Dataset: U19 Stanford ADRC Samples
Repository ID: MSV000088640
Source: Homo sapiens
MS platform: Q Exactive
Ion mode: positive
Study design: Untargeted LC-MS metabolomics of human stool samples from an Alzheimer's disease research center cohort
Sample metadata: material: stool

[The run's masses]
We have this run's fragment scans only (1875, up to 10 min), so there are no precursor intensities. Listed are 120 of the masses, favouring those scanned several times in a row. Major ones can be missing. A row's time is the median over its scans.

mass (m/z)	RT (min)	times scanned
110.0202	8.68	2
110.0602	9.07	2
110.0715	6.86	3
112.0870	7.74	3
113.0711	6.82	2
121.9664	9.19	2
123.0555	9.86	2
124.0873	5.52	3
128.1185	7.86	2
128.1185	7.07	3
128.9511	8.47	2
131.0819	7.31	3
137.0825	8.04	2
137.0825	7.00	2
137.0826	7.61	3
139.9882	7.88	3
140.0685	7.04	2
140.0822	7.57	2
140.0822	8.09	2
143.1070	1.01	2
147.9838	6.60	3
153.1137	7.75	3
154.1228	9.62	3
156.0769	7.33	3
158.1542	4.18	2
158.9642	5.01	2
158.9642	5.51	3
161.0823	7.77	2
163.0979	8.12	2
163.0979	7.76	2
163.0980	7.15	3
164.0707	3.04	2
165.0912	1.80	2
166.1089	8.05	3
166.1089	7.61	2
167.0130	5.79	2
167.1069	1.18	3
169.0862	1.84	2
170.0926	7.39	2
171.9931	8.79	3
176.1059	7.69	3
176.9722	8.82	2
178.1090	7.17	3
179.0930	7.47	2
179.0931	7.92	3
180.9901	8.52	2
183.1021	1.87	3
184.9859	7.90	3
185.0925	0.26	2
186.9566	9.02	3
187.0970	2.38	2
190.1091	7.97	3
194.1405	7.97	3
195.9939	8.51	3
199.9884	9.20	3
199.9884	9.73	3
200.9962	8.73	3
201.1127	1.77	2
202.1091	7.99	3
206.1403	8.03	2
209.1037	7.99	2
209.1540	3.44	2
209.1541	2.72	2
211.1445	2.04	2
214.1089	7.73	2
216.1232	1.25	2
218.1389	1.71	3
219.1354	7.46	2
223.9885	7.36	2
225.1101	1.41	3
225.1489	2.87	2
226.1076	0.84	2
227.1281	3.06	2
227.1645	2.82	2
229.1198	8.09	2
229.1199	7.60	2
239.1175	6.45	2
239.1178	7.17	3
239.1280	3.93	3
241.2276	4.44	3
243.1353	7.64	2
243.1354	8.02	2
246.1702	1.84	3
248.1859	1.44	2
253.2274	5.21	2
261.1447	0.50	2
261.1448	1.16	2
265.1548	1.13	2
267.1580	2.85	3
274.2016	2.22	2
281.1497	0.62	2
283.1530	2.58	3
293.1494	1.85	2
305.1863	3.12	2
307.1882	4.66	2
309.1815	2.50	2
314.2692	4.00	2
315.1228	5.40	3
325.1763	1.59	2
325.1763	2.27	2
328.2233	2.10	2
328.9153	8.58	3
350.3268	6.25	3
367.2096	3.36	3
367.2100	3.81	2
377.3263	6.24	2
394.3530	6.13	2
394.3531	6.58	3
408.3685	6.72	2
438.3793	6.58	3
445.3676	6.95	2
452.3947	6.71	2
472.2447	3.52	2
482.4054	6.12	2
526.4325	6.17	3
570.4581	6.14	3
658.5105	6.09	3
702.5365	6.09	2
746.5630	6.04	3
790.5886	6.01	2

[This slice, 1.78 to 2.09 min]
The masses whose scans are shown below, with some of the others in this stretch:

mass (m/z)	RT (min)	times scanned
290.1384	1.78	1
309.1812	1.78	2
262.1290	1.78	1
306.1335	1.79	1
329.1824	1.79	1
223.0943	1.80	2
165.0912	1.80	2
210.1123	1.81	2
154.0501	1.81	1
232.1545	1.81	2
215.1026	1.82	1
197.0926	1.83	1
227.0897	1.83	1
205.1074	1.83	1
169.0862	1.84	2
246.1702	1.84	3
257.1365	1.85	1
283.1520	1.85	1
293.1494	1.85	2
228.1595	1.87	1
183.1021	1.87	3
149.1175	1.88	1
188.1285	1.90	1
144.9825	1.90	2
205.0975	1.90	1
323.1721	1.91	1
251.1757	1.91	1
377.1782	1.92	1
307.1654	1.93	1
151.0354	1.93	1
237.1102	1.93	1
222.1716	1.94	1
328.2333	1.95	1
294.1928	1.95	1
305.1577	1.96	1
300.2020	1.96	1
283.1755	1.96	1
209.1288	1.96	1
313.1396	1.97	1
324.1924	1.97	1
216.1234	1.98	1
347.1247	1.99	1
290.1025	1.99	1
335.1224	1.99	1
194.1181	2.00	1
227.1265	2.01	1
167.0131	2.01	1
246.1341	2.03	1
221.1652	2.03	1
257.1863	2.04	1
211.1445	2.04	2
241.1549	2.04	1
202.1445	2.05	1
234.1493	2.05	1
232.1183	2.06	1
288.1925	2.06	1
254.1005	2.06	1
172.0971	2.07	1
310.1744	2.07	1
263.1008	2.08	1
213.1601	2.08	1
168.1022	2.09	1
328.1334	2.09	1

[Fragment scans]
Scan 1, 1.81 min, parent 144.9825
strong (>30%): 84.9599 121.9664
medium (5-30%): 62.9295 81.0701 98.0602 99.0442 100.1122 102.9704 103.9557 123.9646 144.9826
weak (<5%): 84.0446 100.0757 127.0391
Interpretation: Likely inorganic or metal-containing ion. This scan alone may not settle the call.

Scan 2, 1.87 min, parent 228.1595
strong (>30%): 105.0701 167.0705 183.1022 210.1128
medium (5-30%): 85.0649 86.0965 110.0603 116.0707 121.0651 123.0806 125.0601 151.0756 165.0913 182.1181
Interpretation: Ion C12H22NO3+, likely [M+NH4]+ of C12H18O3; structure open.
Assigned peaks:
  m/z 183.1022 C10H15O3+ (C2H7N lost)
  m/z 182.1181 C10H16NO2+ (C2H6O lost)
  m/z 165.0913 C10H13O2+
  m/z 151.0756 C9H11O2+
  m/z 125.0601 C7H9O2+ (C5H13NO lost)
  m/z 123.0806 C8H11O+ (C4H11NO2 lost)
  m/z 121.0651 C8H9O+
  m/z 105.0701 C8H9+
  m/z 85.0649 C5H9O+ (C7H13NO2 lost)

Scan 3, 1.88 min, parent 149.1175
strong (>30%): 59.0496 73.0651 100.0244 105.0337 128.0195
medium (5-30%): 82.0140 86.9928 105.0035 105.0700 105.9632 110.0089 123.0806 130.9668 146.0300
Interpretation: Ion C7H17O3+, likely [M+H]+ of C7H16O3; structure open. Some main peaks are unassigned, so the spectrum may be mixed.

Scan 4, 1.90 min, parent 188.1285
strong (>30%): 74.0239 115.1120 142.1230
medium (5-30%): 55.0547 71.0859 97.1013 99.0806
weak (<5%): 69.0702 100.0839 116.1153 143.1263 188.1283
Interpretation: [M+H]+ of C9H17NO3, probably 2-amino-4-oxononanoic acid, CCCCCC(=O)CC(N)C(=O)O.
Assigned peaks:
  m/z 188.1283 C9H18NO3+ precursor
  m/z 142.1230 C8H16NO+ (CH2O2 lost)
  m/z 115.1120 C7H15O+ from *CC(=O)CCCCC
  m/z 99.0806 C6H11O+ from *C(=O)CCCCC
  m/z 97.1013 C7H13+ (C2H5NO3 lost)
  m/z 74.0239 C2H4NO2+ (C7H14O lost)
  m/z 71.0859 C5H11+ from *CCCCC
  m/z 55.0547 C4H7+ (C5H11NO3 lost)
Chance of each structure for C9H17NO3 [M+H]+:
  2-amino-4-oxononanoic acid, CCCCCC(=O)CC(N)C(=O)O: 70%
  other: 30%

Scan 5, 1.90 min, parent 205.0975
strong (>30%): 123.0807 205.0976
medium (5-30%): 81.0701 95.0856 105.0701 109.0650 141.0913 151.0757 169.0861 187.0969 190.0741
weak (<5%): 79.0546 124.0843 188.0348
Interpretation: Ion C11H13N2O2+, likely [M+H]+ of C11H12N2O2; structure open.
Assigned peaks:
  m/z 205.0976 C11H13N2O2+ precursor
  m/z 190.0741 C10H10N2O2+•
  m/z 151.0757 C9H11O2+ (C2H2N2 lost)
  m/z 123.0807 C8H11O+ (C3H2N2O lost)
  m/z 109.0650 C7H9O+ (C4H4N2O lost)
  m/z 105.0701 C8H9+ (C3H4N2O2 lost)
  m/z 95.0856 C7H11+ (C4H2N2O2 lost)
  m/z 81.0701 C6H9+ (C5H4N2O2 lost)
  m/z 79.0546 C6H7+ (C5H6N2O2 lost)

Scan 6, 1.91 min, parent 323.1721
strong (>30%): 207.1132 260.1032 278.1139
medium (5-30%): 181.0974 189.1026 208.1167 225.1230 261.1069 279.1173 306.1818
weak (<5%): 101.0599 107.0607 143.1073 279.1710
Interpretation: Precursor loses C2H7N to 278.1139. Candidate ion formulas, none certain: C15H23N4O4+, score 0.15.

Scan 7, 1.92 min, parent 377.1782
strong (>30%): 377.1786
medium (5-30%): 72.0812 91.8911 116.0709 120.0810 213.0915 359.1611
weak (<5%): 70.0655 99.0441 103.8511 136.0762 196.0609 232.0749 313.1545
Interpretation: Fragments with one fitting formula: 136.0762 C8H10NO+, 120.0810 C8H10N+, 116.0709 C5H10NO2+, 99.0441 C5H7O2+, 72.0812 C4H10N+, 70.0655 C4H8N+. Possible markers: 136.0762 (tyrosine immonium), 120.0810 (phenylalanine immonium), 70.0655 (proline immonium).

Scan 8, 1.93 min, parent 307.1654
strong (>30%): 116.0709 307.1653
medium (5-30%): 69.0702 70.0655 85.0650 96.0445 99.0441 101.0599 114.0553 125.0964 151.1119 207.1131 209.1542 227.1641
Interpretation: Tentative composition C16H23N2O4+. This ion alone may not settle the call.
Assigned peaks:
  m/z 307.1653 C16H23N2O4+ precursor
  m/z 209.1542 C13H21O2+ (C3H2N2O2 lost)
  m/z 207.1131 C11H15N2O2+ (C5H8O2 lost)
  m/z 151.1119 C10H15O+ (C6H8N2O3 lost)
  m/z 125.0964 C8H13O+ (C8H10N2O3 lost)
  m/z 116.0709 C5H10NO2+ (C11H13NO2 lost)
  m/z 114.0553 C5H8NO2+ (C11H15NO2 lost)
  m/z 101.0599 C5H9O2+
  m/z 99.0441 C5H7O2+
  m/z 96.0445 C5H6NO+
  m/z 85.0650 C5H9O+
  m/z 70.0655 C4H8N+
  m/z 69.0702 C5H9+

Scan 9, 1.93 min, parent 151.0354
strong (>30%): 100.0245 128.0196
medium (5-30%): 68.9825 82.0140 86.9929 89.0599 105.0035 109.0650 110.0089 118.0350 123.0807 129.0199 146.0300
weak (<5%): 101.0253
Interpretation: Reads as magnesium adduct ion (MgC5H7N2O2+).

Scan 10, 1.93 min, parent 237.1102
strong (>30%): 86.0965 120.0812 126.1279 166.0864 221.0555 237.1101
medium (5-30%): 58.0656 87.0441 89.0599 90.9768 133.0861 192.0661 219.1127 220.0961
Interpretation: Fragments with one fitting formula: 133.0861 C6H13O3+, 120.0812 C8H10N+, 89.0599 C4H9O2+, 87.0441 C4H7O2+, 86.0965 C5H12N+, 58.0656 C3H8N+. Possible markers: 133.0861 (polyethylene glycol unit), 120.0812 (phenylalanine immonium), 89.0599 (polyethylene glycol unit).

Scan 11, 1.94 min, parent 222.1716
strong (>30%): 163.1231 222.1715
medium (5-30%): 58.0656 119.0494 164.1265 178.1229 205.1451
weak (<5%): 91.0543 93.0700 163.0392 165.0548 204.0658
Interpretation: Ion C11H20N5+, likely [M+H]+ of C11H19N5; structure open.
Assigned peaks:
  m/z 222.1715 C11H20N5+ precursor
  m/z 205.1451 C11H17N4+ (NH3 lost)
  m/z 163.1231 C10H15N2+ (CH5N3 lost)
  m/z 58.0656 C3H8N+ (C8H12N4 lost)

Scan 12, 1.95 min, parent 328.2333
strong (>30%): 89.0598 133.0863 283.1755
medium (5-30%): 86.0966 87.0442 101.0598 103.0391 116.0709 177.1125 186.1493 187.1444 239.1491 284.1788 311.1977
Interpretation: Tentative composition C14H34NO7+. Likely class: Organooxygen compounds.
Assigned peaks:
  m/z 283.1755 C12H27O7+ (C2H7N lost)
  m/z 239.1491 C10H23O6+ (C4H11NO lost)
  m/z 177.1125 C8H17O4+
  m/z 133.0863 C6H13O3+
  m/z 103.0391 C4H7O3+
  m/z 101.0598 C5H9O2+
  m/z 89.0598 C4H9O2+
  m/z 87.0442 C4H7O2+

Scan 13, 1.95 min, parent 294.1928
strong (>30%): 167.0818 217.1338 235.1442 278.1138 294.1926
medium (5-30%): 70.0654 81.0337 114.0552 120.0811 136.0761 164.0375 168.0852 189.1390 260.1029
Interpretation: Fragments with one fitting formula: 167.0818 C8H11N2O2+, 120.0811 C8H10N+, 81.0337 C5H5O+, 70.0654 C4H8N+. Possible markers: 120.0811 (phenylalanine immonium), 70.0654 (proline immonium).

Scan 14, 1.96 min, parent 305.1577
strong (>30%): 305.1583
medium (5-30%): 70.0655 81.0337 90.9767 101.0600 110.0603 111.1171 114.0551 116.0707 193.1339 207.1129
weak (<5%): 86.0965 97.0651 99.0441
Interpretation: Fragments with one fitting formula: 116.0707 C5H10NO2+, 114.0551 C5H8NO2+, 111.1171 C8H15+, 110.0603 C6H8NO+, 101.0600 C5H9O2+, 99.0441 C5H7O2+, 97.0651 C6H9O+, 86.0965 C5H12N+, 81.0337 C5H5O+, 70.0655 C4H8N+. Possible markers: 86.0965 (leucine or isoleucine immonium), 70.0655 (proline immonium).

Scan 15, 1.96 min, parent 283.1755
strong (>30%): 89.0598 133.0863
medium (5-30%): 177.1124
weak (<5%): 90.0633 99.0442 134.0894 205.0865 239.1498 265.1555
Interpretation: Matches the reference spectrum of Hexaethylene glycol. Formula C12H26O7, ion [M+H]+, structure OCCOCCOCCOCCOCCOCCO.
Assigned peaks:
  m/z 239.1498 C10H23O6+ (C2H4O lost)
  m/z 177.1124 C8H17O4+ from *CCOCCOCCOCCO
  m/z 133.0863 C6H13O3+ from *CCOCCOCCO
  m/z 89.0598 C4H9O2+ from *CCOCCO

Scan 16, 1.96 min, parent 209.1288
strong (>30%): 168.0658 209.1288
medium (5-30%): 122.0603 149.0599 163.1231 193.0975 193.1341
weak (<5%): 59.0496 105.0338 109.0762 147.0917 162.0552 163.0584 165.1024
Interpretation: Ion formula C11H17N2O2+; adduct and structure open.

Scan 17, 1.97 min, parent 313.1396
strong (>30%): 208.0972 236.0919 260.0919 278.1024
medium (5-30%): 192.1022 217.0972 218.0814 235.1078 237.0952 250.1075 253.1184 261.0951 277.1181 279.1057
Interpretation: Ion C14H21N2O6+, likely [M+H]+ of C14H20N2O6; structure open.
Assigned peaks:
  m/z 278.1024 C14H16NO5+ (H2O + NH3 lost)
  m/z 277.1181 C14H17N2O4+ (2 H2O lost)
  m/z 260.0919 C14H14NO4+ (2 H2O + NH3 lost)
  m/z 253.1184 C12H17N2O4+ (C2H4O2 lost)
  m/z 250.1075 C13H16NO4+ (CH5NO2 lost)
  m/z 236.0919 C12H14NO4+ (C2H7NO2 lost)
  m/z 235.1078 C12H15N2O3+ (C2H6O3 lost)
  m/z 218.0814 C12H12NO3+
  m/z 217.0972 C12H13N2O2+
  m/z 208.0972 C11H14NO3+ (C3H7NO3 lost)
  m/z 192.1022 C11H14NO2+ (C3H7NO4 lost)

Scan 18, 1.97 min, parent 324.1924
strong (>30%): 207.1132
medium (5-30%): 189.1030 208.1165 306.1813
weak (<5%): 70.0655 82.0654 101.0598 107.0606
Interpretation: Tentative composition C16H26N3O4+.
Assigned peaks:
  m/z 306.1813 C16H24N3O3+ (H2O lost)
  m/z 207.1132 C11H15N2O2+ (C5H11NO2 lost)
  m/z 189.1030 C11H13N2O+ (C5H13NO3 lost)
  m/z 101.0598 C5H9O2+

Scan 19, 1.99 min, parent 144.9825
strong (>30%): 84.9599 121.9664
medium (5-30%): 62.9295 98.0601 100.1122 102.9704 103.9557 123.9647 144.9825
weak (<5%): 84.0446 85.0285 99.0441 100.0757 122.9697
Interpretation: Likely inorganic or metal-containing ion. This scan alone may not settle the call.

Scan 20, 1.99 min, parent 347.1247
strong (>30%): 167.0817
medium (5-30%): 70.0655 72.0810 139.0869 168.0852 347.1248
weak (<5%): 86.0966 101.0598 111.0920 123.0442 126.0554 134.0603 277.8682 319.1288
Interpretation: Fragments with one fitting formula: 167.0817 C8H11N2O2+, 139.0869 C7H11N2O+, 72.0810 C4H10N+, 70.0655 C4H8N+. Candidate ion formulas, none certain: C17H19N2O6+, score 0.22.

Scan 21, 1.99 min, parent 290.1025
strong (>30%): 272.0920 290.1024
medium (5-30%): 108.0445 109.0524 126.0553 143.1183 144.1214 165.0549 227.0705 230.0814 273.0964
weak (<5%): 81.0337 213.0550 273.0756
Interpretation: Ion formula C15H16NO5+; adduct and structure open.
Assigned peaks:
  m/z 290.1024 C15H16NO5+ precursor
  m/z 273.0756 C15H13O5+ (NH3 lost)
  m/z 272.0920 C15H14NO4+ (H2O lost)
  m/z 230.0814 C13H12NO3+ (C2H4O2 lost)
  m/z 227.0705 C14H11O3+ (CH5NO2 lost)
  m/z 213.0550 C13H9O3+ (C2H7NO2 lost)
  m/z 165.0549 C9H9O3+ (C6H7NO2 lost)
  m/z 126.0553 C6H8NO2+ (C9H8O3 lost)
  m/z 109.0524 C6H7NO+•
  m/z 108.0445 C6H6NO+ (C9H10O4 lost)
  m/z 81.0337 C5H5O+

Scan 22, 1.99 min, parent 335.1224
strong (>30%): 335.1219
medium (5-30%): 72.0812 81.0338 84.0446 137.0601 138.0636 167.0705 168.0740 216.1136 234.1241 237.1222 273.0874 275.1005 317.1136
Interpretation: Appears at about the same time as scan 17, and together they fit one molecule, C14H20N2O6, as [M+H]+ there and [M+Na]+ here. That would make the ion C14H20N2NaO6+.
Assigned peaks:
  m/z 335.1219 C14H20N2NaO6+ precursor
  m/z 275.1005 C12H16N2NaO4+ (C2H4O2 lost)
  m/z 237.1222 C10H18N2NaO3+ (C4H2O3 lost)
  m/z 167.0705 C9H11O3+ (C5H9N2NaO3 lost)
  m/z 137.0601 C8H9O2+ (C6H11N2NaO4 lost)
  m/z 84.0446 C4H6NO+
  m/z 81.0338 C5H5O+
  m/z 72.0812 C4H10N+

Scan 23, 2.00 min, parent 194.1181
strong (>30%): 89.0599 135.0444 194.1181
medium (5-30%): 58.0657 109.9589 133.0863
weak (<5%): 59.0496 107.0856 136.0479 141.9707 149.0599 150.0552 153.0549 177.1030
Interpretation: Ion C11H16NO2+, likely [M+H]+ of C11H15NO2; structure open.
Assigned peaks:
  m/z 194.1181 C11H16NO2+ precursor
  m/z 150.0552 C8H8NO2+ (C3H8 lost)
  m/z 149.0599 C9H9O2+ (C2H7N lost)
  m/z 135.0444 C8H7O2+ (C3H9N lost)
  m/z 107.0856 C8H11+ (C3H5NO2 lost)
  m/z 59.0496 C3H7O+ (C8H9NO lost)
  m/z 58.0657 C3H8N+ (C8H8O2 lost)

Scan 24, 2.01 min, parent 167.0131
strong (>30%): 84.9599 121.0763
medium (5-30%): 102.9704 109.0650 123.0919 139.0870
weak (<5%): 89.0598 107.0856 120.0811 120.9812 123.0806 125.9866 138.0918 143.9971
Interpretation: Likely inorganic or metal-containing ion. This scan alone may not settle the call.

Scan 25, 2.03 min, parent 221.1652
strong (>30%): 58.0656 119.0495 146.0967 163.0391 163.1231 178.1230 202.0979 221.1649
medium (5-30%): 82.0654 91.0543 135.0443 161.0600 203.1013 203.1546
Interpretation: Ion C13H21N2O+, likely [M+H]+ of C13H20N2O; structure open.
Assigned peaks:
  m/z 221.1649 C13H21N2O+ precursor
  m/z 203.1546 C13H19N2+ (H2O lost)
  m/z 178.1230 C11H16NO+ (C2H5N lost)
  m/z 163.1231 C10H15N2+ (C3H6O lost)
  m/z 146.0967 C10H12N+ (C3H9NO lost)
  m/z 119.0495 C8H7O+ (C5H14N2 lost)
  m/z 91.0543 C7H7+ (C6H14N2O lost)
  m/z 82.0654 C5H8N+ (C8H13NO lost)
  m/z 58.0656 C3H8N+ (C10H13NO lost)

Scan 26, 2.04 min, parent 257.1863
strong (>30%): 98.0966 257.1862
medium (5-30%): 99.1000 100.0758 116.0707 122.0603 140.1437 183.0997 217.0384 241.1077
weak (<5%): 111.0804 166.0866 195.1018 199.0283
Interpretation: Tentative composition C13H25N2O3+.
Assigned peaks:
  m/z 257.1862 C13H25N2O3+ precursor
  m/z 140.1437 C9H18N+ (C4H7NO3 lost)
  m/z 122.0603 C7H8NO+
  m/z 116.0707 C5H10NO2+ (C8H15NO lost)
  m/z 111.0804 C7H11O+ (C6H14N2O2 lost)
  m/z 100.0758 C5H10NO+ (C8H15NO2 lost)
  m/z 98.0966 C6H12N+ (C7H13NO3 lost)

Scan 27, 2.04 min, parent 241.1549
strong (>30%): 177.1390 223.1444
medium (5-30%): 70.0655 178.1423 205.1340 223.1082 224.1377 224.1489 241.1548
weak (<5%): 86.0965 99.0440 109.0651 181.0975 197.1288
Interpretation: Ion formula C12H21N2O3+; adduct and structure open.
Assigned peaks:
  m/z 241.1548 C12H21N2O3+ precursor
  m/z 223.1444 C12H19N2O2+ (H2O lost)
  m/z 205.1340 C12H17N2O+ (2 H2O lost)
  m/z 177.1390 C11H17N2+ (CH2O2 + H2O lost)
  m/z 109.0651 C7H9O+ (C5H12N2O2 lost)
  m/z 70.0655 C4H8N+ (C8H13NO3 lost)

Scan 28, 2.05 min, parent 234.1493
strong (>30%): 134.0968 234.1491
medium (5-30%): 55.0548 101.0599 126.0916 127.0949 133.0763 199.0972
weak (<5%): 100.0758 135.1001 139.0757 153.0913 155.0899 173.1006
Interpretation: Ion formula C14H20NO2+; adduct and structure open.
Assigned peaks:
  m/z 234.1491 C14H20NO2+ precursor
  m/z 153.0913 C9H13O2+ (C5H7N lost)
  m/z 139.0757 C8H11O2+ (C6H9N lost)
  m/z 134.0968 C9H12N+ (C5H8O2 lost)
  m/z 126.0916 C7H12NO+ (C7H8O lost)
  m/z 101.0599 C5H9O2+ (C9H11N lost)
  m/z 100.0758 C5H10NO+ (C9H10O lost)
  m/z 55.0548 C4H7+ (C10H13NO2 lost)

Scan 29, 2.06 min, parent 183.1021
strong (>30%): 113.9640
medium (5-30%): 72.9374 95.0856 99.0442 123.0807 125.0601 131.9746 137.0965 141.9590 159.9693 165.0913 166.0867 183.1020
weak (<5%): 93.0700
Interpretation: Ion C10H15O3+, likely [M+H]+ of C10H14O3; structure open. Some main peaks are unassigned, so the spectrum may be mixed.

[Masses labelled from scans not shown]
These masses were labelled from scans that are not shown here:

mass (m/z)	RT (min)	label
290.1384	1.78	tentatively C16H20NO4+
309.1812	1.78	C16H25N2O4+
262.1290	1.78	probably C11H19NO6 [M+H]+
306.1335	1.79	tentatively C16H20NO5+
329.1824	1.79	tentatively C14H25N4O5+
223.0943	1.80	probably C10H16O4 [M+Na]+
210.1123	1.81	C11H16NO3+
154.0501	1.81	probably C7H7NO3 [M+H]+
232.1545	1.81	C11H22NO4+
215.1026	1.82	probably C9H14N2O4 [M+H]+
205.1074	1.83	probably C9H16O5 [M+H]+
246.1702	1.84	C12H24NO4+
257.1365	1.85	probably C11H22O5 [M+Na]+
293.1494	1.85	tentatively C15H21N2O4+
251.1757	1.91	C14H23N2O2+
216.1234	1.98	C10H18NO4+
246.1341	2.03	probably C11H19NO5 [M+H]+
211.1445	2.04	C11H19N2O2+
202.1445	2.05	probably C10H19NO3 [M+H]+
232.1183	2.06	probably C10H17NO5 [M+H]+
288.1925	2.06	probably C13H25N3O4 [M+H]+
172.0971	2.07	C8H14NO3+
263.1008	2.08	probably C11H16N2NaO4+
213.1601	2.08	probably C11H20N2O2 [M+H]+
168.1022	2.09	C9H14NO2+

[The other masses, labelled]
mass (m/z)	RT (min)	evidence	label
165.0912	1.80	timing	probably [M+H-H2O]+ of the molecule that gives 183.1021 (C10H14O3)
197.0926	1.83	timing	probably [M+H-H2O]+ of the molecule that gives 215.1026 (C9H14N2O4)
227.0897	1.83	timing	probably [M+Na]+ of the molecule that gives 205.1074 (C9H16O5)
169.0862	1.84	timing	probably [M+H-2H2O]+ of the molecule that gives 205.1074 (C9H16O5)
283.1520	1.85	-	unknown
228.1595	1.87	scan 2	probably C12H18O3 [M+NH4]+
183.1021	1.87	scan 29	probably C10H14O3 [M+H]+ (the spectrum may be mixed)
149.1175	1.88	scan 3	probably C7H16O3 [M+H]+ (the spectrum may be mixed)
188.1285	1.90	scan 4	likely 2-amino-4-oxononanoic acid, C9H17NO3 [M+H]+
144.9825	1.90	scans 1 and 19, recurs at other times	probably an inorganic or metal-containing ion (perhaps background, or a peak's tail)
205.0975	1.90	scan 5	probably C11H12N2O2 [M+H]+
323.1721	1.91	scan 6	unknown
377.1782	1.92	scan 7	unknown
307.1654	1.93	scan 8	tentatively C16H23N2O4+
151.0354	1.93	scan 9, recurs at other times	probably a magnesium adduct ion (perhaps background, or a peak's tail)
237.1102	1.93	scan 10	unknown
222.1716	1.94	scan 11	probably C11H19N5 [M+H]+
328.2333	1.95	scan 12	tentatively C14H34NO7+
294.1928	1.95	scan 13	unknown
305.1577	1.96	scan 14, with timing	probably [M+Na]+ of the molecule that gives 283.1755 (putatively Hexaethylene glycol), usually a lab contaminant
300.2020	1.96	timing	probably [M+NH4]+ of the molecule that gives 283.1755 (putatively Hexaethylene glycol), usually a lab contaminant
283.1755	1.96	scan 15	putatively Hexaethylene glycol, C12H26O7 [M+H]+, usually a lab contaminant
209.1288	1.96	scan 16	probably C11H17N2O2+
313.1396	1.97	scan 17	probably C14H20N2O6 [M+H]+
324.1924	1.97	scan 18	tentatively C16H26N3O4+
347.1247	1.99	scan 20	unknown
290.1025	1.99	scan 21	C15H16NO5+
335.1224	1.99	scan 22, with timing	probably [M+Na]+ of the molecule that gives 313.1396 (C14H20N2O6)
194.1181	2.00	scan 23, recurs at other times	probably C11H15NO2 [M+H]+ (perhaps background, or a peak's tail)
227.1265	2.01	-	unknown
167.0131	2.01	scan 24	probably an inorganic or metal-containing ion
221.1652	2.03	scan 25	probably C13H20N2O [M+H]+
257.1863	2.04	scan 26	tentatively C13H25N2O3+
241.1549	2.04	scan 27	C12H21N2O3+
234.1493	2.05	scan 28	C14H20NO2+
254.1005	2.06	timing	probably [M+Na]+ of the molecule that gives 232.1183 (C10H17NO5)
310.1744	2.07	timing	probably [M+Na]+ of the molecule that gives 288.1925 (C13H25N3O4)
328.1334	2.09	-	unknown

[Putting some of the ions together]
- At 1.82 min, 2 masses probably come from one molecule, C9H14N2O4: 215.1026 [M+H]+ and 197.0926 [M+H-H2O]+.
- At 1.83 min, 3 masses probably come from one molecule, C9H16O5: 205.1074 [M+H]+, 227.0897 [M+Na]+ and 169.0862 [M+H-2H2O]+.
- At 1.87 min, 2 masses probably come from one molecule, C10H14O3: 183.1021 [M+H]+ and 165.0912 [M+H-H2O]+.
- At 1.96 min, 3 masses probably come from one molecule, putatively Hexaethylene glycol (C12H26O7), usually a lab contaminant: 283.1755 [M+H]+, 305.1577 [M+Na]+ and 300.2020 [M+NH4]+.
- At 1.97 min, 2 masses probably come from one molecule, C14H20N2O6: 313.1396 [M+H]+ and 335.1224 [M+Na]+.
- At 2.06 min, 2 masses probably come from one molecule, C10H17NO5: 232.1183 [M+H]+ and 254.1005 [M+Na]+.
- At 2.06 min, 2 masses probably come from one molecule, C13H25N3O4: 288.1925 [M+H]+ and 310.1744 [M+Na]+.